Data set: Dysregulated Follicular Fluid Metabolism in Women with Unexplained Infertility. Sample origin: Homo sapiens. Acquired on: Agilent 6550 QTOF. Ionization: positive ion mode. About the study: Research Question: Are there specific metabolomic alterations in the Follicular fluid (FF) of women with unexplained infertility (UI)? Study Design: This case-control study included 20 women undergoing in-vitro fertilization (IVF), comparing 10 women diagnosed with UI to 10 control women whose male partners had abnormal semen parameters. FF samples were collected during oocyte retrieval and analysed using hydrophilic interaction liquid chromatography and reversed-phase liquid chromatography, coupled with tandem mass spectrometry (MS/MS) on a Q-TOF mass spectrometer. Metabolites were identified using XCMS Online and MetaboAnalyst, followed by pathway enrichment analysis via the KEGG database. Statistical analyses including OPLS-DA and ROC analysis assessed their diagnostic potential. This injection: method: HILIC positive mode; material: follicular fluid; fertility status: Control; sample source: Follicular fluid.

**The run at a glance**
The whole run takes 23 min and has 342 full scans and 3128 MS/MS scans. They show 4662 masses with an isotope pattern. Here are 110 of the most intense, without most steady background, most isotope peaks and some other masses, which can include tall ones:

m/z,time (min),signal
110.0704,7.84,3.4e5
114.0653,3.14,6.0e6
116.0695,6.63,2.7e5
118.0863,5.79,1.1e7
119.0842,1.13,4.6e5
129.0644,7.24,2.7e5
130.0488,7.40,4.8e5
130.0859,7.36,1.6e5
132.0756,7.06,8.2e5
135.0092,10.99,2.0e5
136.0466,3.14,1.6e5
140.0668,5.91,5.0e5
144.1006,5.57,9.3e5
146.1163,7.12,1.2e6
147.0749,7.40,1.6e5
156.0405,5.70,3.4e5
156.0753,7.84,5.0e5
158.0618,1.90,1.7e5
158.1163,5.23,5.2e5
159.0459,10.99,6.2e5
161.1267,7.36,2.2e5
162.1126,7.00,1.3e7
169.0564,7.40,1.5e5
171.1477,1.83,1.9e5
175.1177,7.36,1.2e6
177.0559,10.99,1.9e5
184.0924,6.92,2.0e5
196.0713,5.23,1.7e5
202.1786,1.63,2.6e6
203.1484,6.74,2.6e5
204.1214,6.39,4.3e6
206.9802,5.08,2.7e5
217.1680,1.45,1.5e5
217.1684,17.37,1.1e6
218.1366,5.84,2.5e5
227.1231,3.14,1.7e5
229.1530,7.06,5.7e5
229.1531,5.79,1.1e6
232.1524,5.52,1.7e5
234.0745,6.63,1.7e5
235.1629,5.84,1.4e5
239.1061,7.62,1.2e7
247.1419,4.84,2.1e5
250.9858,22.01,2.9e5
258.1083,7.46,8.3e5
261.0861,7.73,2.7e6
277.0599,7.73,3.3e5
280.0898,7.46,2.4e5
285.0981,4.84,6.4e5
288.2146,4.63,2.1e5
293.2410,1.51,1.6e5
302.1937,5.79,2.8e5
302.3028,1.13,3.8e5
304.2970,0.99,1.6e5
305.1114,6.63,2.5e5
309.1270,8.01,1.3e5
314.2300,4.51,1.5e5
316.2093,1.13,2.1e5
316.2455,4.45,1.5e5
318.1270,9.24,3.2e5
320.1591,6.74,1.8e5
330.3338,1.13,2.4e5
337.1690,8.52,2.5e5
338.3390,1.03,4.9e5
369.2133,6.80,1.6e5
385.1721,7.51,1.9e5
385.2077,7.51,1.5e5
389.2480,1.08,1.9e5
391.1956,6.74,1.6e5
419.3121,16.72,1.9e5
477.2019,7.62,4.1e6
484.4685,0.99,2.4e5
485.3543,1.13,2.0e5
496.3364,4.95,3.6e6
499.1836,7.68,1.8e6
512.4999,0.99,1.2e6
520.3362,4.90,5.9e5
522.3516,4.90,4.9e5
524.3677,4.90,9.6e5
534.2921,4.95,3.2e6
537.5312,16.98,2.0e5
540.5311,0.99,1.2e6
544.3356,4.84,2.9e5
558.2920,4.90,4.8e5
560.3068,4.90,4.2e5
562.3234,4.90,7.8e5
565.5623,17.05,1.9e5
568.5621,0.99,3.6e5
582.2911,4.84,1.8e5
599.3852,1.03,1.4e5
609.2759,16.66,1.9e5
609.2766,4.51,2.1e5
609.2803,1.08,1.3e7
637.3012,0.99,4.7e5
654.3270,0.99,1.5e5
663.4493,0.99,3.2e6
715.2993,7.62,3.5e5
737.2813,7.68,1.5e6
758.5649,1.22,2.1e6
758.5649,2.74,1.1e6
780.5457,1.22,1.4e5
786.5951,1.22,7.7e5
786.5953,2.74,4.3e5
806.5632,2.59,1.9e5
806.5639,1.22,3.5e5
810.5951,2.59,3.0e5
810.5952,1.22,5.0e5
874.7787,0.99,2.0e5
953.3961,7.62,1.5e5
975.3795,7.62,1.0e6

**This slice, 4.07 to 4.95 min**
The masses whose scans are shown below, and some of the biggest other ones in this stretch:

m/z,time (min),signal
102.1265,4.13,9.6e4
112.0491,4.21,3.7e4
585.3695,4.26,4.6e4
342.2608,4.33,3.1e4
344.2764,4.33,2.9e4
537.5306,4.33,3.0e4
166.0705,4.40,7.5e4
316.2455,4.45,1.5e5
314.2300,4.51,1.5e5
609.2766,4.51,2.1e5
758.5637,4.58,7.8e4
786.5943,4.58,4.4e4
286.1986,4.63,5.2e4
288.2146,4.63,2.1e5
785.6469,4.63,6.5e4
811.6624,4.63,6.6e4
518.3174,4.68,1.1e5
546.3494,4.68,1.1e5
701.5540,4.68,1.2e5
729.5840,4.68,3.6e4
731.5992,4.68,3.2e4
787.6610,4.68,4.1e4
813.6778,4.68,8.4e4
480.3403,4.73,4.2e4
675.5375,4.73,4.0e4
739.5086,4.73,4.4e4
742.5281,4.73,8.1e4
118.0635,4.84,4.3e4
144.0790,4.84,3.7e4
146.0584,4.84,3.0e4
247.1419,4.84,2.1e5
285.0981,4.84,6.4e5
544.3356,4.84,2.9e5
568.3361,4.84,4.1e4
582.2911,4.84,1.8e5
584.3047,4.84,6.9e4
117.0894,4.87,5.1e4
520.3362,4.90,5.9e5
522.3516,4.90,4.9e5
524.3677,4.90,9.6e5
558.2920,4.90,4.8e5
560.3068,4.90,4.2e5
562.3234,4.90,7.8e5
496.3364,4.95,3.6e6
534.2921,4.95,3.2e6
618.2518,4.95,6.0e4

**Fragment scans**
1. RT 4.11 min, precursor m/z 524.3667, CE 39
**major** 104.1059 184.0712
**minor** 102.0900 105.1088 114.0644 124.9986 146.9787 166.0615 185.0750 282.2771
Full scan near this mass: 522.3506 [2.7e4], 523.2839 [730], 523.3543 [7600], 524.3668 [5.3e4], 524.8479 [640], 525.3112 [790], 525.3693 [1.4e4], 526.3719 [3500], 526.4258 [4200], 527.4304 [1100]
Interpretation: The ion is C26H55NO7P+. Class: Glycerophospholipids.
Fragment ions:
- 282.2771: C18H36NO+
- 184.0712: C5H15NO4P+
- 166.0615: C5H13NO3P+
- 124.9986: C2H6O4P+
- 104.1059: C5H14NO+
- 102.0900: C5H12NO+

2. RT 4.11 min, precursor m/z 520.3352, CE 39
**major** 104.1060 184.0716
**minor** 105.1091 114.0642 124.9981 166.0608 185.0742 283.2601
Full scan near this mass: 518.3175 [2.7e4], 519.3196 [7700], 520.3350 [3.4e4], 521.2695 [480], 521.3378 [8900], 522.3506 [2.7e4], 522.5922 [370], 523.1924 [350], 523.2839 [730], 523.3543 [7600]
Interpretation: Likely formula C26H50NO7P ([M+H]+, ion C26H51NO7P+). Class: Glycerophospholipids.
Fragment ions:
- 283.2601: C18H35O2+
- 184.0716: C5H15NO4P+
- 166.0608: C5H13NO3P+
- 124.9981: C2H6O4P+
- 104.1060: C5H14NO+

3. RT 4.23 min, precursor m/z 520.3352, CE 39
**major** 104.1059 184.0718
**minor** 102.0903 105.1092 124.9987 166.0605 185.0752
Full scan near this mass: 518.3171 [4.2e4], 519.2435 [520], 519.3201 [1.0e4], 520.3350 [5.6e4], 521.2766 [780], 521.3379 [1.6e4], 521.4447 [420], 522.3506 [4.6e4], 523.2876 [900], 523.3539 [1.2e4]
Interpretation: Likely formula C26H50NO7P ([M+H]+, ion C26H51NO7P+). Class: Glycerophospholipids.
Fragment ions:
- 184.0718: C5H15NO4P+
- 166.0605: C5H13NO3P+
- 124.9987: C2H6O4P+
- 104.1059: C5H14NO+

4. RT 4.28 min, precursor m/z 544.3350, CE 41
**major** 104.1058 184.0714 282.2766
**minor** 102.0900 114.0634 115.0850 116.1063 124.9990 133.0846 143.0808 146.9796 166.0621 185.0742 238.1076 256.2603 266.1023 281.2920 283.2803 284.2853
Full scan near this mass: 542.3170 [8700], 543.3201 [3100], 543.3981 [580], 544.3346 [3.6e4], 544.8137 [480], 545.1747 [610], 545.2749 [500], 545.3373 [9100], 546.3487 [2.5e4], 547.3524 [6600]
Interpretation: Best ion formula, uncertain: C26H52NNaO7P+. Class: Glycerophospholipids. This ion alone may not settle the call.
Fragment ions:
- 282.2766: C18H36NO+
- 256.2603: C16H34NO+
- 146.9796: C2H5NaO4P+
- 116.1063: C6H14NO+
- 104.1058: C5H14NO+
- 102.0900: C5H12NO+

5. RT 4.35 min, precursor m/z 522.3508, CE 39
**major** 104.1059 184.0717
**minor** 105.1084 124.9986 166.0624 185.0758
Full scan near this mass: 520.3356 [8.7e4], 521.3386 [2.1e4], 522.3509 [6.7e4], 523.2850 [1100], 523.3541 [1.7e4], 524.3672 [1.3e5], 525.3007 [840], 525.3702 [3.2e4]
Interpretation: Comes out with scan 4, and the two masses fit one molecule, C26H52NO7P, as [M+Na]+ there and [M+H]+ here. LPC 18:1, C26H52NO7P, [M+H]+; lysophosphatidylcholine by its class-specific fragments. Double-bond position and branching are not determined.
Fragment ions:
- 184.0717: C5H15NO4P+
- 124.9986: C2H6O4P+
- 104.1059: C5H14NO+

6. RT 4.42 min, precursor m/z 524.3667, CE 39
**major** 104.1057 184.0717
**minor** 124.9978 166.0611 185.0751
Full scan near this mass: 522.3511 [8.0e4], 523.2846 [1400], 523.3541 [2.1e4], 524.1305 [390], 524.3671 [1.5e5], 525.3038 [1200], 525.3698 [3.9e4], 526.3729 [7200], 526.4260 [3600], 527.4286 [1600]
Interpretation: Lipid: LPC 18:0 (C26H54NO7P, [M+H]+). The spectrum gives chain length, not branching or attachment site.
Fragment ions:
- 184.0717: C5H15NO4P+
- 166.0611: C5H13NO3P+
- 124.9978: C2H6O4P+
- 104.1057: C5H14NO+

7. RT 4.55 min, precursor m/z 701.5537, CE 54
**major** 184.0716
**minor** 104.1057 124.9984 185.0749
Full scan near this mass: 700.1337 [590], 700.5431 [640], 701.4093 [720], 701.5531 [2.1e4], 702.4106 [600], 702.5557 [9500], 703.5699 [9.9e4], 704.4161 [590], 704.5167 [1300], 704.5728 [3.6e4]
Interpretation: SM 34:2;O2, C39H77N2O6P, [M+H]+; sphingomyelin by its class-specific fragments.
Fragment ions:
- 184.0716: C5H15NO4P+
- 124.9984: C2H6O4P+
- 104.1057: C5H14NO+

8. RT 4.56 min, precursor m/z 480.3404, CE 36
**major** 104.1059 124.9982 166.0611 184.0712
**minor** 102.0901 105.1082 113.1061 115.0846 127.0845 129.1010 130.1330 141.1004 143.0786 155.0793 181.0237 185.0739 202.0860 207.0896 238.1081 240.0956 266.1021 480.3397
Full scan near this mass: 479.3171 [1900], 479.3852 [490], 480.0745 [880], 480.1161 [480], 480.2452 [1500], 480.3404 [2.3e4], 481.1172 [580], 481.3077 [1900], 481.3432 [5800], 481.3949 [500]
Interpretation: Tentatively the lipid LPC O-16:1 (C24H50NO6P, [M+H]+). This scan alone may not settle the call.
Fragment ions:
- 480.3397: C24H51NO6P+ (precursor)
- 184.0712: C5H15NO4P+
- 181.0237: C5H10O5P+
- 166.0611: C5H13NO3P+
- 124.9982: C2H6O4P+
- 104.1059: C5H14NO+
- 102.0901: C5H12NO+

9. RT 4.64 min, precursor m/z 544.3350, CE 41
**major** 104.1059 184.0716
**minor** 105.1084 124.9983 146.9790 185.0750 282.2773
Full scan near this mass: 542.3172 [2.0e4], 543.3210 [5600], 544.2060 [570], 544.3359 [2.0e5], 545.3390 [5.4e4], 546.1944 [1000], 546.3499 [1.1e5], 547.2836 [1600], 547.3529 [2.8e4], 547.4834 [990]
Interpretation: This mass peaks at the same time as that of scan 5, and the two masses fit one molecule, C26H52NO7P, as [M+H]+ there and [M+Na]+ here. So this ion is probably C26H52NNaO7P+.
Fragment ions:
- 282.2773: C18H36NO+
- 104.1059: C5H14NO+

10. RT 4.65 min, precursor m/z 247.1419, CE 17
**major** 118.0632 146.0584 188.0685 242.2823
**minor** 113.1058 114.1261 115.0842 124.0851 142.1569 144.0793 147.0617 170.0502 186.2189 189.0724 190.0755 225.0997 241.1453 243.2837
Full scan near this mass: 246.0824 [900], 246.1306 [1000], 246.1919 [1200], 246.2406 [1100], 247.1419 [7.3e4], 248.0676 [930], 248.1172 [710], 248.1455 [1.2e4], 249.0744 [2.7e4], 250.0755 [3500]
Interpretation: The ion is C14H19N2O2+. This scan alone may not settle the call.
Fragment ions:
- 188.0685: C11H10NO2+ loss of C3H9N
- 146.0584: C9H8NO+
- 144.0793: C10H10N+
- 118.0632: C8H8N+
- 113.1058: C6H13N2+

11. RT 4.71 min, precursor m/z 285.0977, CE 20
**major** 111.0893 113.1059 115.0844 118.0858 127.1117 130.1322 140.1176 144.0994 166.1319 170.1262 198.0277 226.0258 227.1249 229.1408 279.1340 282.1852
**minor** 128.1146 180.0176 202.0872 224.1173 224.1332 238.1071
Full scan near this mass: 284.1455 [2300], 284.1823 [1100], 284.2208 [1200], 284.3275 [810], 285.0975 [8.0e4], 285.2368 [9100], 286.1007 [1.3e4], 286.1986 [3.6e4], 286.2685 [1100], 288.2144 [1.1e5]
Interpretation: The ion is C14H18KN2O2+. This ion alone may not settle the call. Some main peaks are unassigned, so the spectrum may be mixed.

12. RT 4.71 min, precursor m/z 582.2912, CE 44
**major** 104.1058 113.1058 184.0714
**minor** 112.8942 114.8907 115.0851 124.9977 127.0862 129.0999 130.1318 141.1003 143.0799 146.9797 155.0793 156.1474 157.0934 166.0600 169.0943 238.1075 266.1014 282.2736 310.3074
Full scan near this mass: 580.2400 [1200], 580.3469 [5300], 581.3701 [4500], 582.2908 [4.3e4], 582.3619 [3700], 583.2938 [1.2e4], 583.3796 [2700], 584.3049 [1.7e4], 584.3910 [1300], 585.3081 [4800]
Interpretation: The ion is C28H50KNO7P+. This ion alone may not settle the call.
Fragment ions:
- 310.3074: C20H40NO+
- 104.1058: C5H14NO+

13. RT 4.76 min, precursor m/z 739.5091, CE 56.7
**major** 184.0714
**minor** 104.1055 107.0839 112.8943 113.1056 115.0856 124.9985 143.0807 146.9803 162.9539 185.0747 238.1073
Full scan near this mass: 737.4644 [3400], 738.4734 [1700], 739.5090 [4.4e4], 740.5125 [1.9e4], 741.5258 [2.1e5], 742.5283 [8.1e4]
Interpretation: This mass peaks at the same time as that of scan 7, and the two masses fit one molecule, C39H77N2O6P, as [M+H]+ there and [M+K]+ here. Lipid SM 34:2;O2 (C39H77N2O6P, [M+K]+); chains and positions are not fixed. This ion alone may not settle the call.
Fragment ions:
- 162.9539: C2H5KO4P+
- 143.0807: C6H11N2O2+
- 113.1056: C6H13N2+
- 107.0839: C8H11+
- 104.1055: C5H14NO+

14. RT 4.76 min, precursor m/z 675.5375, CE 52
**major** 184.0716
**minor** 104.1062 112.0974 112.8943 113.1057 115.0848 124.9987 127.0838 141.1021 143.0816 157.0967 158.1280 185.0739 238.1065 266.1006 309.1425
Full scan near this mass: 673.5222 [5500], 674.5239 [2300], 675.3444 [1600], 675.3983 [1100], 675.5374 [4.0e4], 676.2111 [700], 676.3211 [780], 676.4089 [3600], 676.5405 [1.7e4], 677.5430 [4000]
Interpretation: SM 32:1;O2, C37H75N2O6P, [M+H]+; sphingomyelin by its class-specific fragments. Only the total of carbons and double bonds is known.
Fragment ions:
- 184.0716: C5H15NO4P+
- 157.0967: C7H13N2O2+
- 124.9987: C2H6O4P+
- 115.0848: C5H11N2O+
- 113.1057: C6H13N2+
- 104.1062: C5H14NO+

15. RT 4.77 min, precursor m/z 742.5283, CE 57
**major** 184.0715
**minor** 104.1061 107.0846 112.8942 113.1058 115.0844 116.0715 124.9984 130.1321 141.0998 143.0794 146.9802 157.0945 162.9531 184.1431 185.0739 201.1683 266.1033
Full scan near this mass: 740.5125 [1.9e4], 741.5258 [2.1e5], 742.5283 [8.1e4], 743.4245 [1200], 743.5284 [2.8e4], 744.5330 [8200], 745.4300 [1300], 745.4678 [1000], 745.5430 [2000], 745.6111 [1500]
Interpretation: Low-mass fragments fit 130.1321 C6H16N3+, 113.1058 C6H13N2+, 104.1061 C5H14NO+. Formula: undetermined. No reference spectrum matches.

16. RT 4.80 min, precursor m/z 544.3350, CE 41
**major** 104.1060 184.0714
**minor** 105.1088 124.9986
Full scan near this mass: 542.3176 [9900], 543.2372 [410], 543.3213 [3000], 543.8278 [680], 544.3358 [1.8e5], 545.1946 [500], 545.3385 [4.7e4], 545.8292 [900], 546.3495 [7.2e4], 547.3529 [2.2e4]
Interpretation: This mass peaks at the same time as that of scan 5, and together they fit one molecule, C26H52NO7P, as [M+H]+ there and [M+Na]+ here. Going by this scan only: Likely the lipid LPC 20:4 (C28H50NO7P, [M+H]+).
Fragment ions:
- 184.0714: C5H15NO4P+
- 124.9986: C2H6O4P+
- 104.1060: C5H14NO+

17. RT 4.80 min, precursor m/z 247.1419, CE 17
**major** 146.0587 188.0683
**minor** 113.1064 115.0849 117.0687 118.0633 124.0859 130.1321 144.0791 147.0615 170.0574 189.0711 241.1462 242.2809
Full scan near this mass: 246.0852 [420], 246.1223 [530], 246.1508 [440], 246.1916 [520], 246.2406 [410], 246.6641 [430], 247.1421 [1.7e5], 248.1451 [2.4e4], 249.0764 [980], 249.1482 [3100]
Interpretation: The ion is C14H19N2O2+.
Fragment ions:
- 188.0683: C11H10NO2+ loss of C3H9N
- 146.0587: C9H8NO+
- 144.0791: C10H10N+
- 118.0633: C8H8N+

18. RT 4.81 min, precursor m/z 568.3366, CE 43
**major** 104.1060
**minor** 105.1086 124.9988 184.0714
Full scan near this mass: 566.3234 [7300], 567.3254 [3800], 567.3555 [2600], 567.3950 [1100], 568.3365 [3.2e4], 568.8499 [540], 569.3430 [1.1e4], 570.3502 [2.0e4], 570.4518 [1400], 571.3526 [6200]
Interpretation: This mass peaks at the same time as that of scan 6, and the two masses fit one molecule, C26H54NO7P, as [M+H]+ there and [M+2Na-H]+ here. Going by this scan only: Likely formula C30H50NO7P ([M+H]+, ion C30H51NO7P+). Class: Glycerophospholipids.
Fragment ions:
- 184.0714: C5H15NO4P+
- 104.1060: C5H14NO+

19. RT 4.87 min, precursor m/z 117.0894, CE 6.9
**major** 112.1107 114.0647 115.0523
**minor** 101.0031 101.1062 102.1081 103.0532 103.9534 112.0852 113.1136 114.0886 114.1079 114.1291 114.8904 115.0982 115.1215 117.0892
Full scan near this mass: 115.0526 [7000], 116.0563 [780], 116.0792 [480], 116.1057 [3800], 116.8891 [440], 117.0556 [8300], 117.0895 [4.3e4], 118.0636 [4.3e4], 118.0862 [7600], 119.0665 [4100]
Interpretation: Formula: undetermined. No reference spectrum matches.

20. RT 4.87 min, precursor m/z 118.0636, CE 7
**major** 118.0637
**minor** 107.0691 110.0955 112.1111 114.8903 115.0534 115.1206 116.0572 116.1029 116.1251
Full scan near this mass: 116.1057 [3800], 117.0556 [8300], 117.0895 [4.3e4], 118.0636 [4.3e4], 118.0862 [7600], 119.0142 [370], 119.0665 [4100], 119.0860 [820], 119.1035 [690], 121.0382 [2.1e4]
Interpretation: This mass peaks at the same time as that of scan 10, which has this ion among its fragments, so it may be a piece formed before the scan. From this scan alone: The ion is C8H8N+. May be an in-source fragment.

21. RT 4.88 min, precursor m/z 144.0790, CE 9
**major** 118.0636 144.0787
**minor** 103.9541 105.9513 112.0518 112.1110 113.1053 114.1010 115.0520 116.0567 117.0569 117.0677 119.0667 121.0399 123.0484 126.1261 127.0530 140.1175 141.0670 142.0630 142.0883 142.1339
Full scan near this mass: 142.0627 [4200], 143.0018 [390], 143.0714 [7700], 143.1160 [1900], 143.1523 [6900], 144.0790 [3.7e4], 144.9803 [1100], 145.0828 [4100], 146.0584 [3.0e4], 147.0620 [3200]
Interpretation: This mass peaks at the same time as that of scan 10, which has this ion among its fragments, so it may be a piece formed before the scan. Going by this scan only: Best ion formula, uncertain: C10H10N+.
Fragment ions:
- 144.0787: C10H10N+ (precursor)
- 127.0530: C10H7+ loss of NH3
- 118.0636: C8H8N+ loss of C2H2

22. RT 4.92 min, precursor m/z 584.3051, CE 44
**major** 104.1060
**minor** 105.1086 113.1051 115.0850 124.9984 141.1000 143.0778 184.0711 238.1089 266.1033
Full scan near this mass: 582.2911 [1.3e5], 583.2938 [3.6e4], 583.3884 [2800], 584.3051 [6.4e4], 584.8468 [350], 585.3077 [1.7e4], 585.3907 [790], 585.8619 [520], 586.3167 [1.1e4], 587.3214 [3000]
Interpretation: Low-mass fragments fit 115.0850 C5H11N2O+, 104.1060 C5H14NO+. Commonly read as 104.1060 (choline), though other structures fit. Formula: undetermined. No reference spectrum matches.

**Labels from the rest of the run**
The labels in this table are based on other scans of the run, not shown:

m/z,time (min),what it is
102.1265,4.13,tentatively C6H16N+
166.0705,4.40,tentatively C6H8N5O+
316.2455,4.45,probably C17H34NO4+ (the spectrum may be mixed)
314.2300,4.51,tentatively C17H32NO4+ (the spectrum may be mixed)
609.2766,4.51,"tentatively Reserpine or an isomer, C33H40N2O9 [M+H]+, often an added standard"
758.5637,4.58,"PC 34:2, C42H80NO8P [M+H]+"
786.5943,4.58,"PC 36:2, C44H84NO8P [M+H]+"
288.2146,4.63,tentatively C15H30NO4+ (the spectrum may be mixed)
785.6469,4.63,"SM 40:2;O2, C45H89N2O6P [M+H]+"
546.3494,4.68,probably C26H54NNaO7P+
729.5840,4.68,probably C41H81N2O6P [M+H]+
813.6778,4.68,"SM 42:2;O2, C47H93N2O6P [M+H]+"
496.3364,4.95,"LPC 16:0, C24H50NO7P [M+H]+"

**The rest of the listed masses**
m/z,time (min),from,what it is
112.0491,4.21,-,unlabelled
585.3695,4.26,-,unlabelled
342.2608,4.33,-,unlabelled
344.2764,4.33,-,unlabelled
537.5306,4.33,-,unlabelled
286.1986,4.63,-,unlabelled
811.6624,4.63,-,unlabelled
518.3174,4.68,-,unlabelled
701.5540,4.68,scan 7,"SM 34:2;O2, C39H77N2O6P [M+H]+"
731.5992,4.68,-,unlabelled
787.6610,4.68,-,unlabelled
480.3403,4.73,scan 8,"tentatively LPC O-16:1, C24H50NO6P [M+H]+"
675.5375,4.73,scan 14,"SM 32:1;O2, C37H75N2O6P [M+H]+"
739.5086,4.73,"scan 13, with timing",probably [M+K]+ of the molecule that gives 701.5540 (SM 34:2;O2)
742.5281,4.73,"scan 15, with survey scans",probably an isotope peak of 741.5254
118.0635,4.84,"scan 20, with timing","C8H8N+, probably an in-source fragment of the molecule that gives 247.1419 (C14H19N2O2+)"
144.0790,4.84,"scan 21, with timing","C10H10N+, probably an in-source fragment of the molecule that gives 247.1419 (C14H19N2O2+)"
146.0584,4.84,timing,probably an in-source fragment of the molecule that gives 247.1419 (C14H19N2O2+)
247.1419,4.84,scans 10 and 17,probably C14H19N2O2+
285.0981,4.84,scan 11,probably C14H18KN2O2+ (the spectrum may be mixed)
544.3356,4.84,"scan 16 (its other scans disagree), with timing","likely LPC 20:4, C28H50NO7P [M+H]+, though it may just be [M+Na]+ of the molecule that gives 522.3516 (LPC 18:1)"
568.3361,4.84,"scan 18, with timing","probably C30H50NO7P [M+H]+, though it may just be [M+2Na-H]+ of the molecule that gives 524.3677 (LPC 18:0)"
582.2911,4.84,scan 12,probably C28H50KNO7P+
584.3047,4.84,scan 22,unlabelled
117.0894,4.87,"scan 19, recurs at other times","unlabelled (perhaps background, or a peak's tail)"
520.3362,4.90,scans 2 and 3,probably C26H50NO7P [M+H]+
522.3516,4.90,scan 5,"LPC 18:1, C26H52NO7P [M+H]+"
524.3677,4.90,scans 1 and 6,"LPC 18:0, C26H54NO7P [M+H]+"
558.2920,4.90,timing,probably [M+K]+ of the molecule that gives 520.3362 (C26H50NO7P)
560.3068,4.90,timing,probably [M+K]+ of the molecule that gives 522.3516 (LPC 18:1)
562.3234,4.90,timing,probably [M+K]+ of the molecule that gives 524.3677 (LPC 18:0)
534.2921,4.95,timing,probably [M+K]+ of the molecule that gives 496.3364 (LPC 16:0)
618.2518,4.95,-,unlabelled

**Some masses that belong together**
- At 4.68 min, 2 masses probably come from one molecule, SM 34:2;O2 (C39H77N2O6P): 701.5540 [M+H]+ and 739.5086 [M+K]+.
- At 4.90 min, 2 masses probably come from one molecule, LPC 18:0 (C26H54NO7P): 524.3677 [M+H]+ and 562.3234 [M+K]+.
- At 4.90 min, 2 masses probably come from one molecule, LPC 18:1 (C26H52NO7P): 522.3516 [M+H]+ and 560.3068 [M+K]+.
- At 4.90 min, 2 masses probably come from one molecule, C26H50NO7P: 520.3362 [M+H]+ and 558.2920 [M+K]+.
- At 4.95 min, 2 masses probably come from one molecule, LPC 16:0 (C24H50NO7P): 496.3364 [M+H]+ and 534.2921 [M+K]+.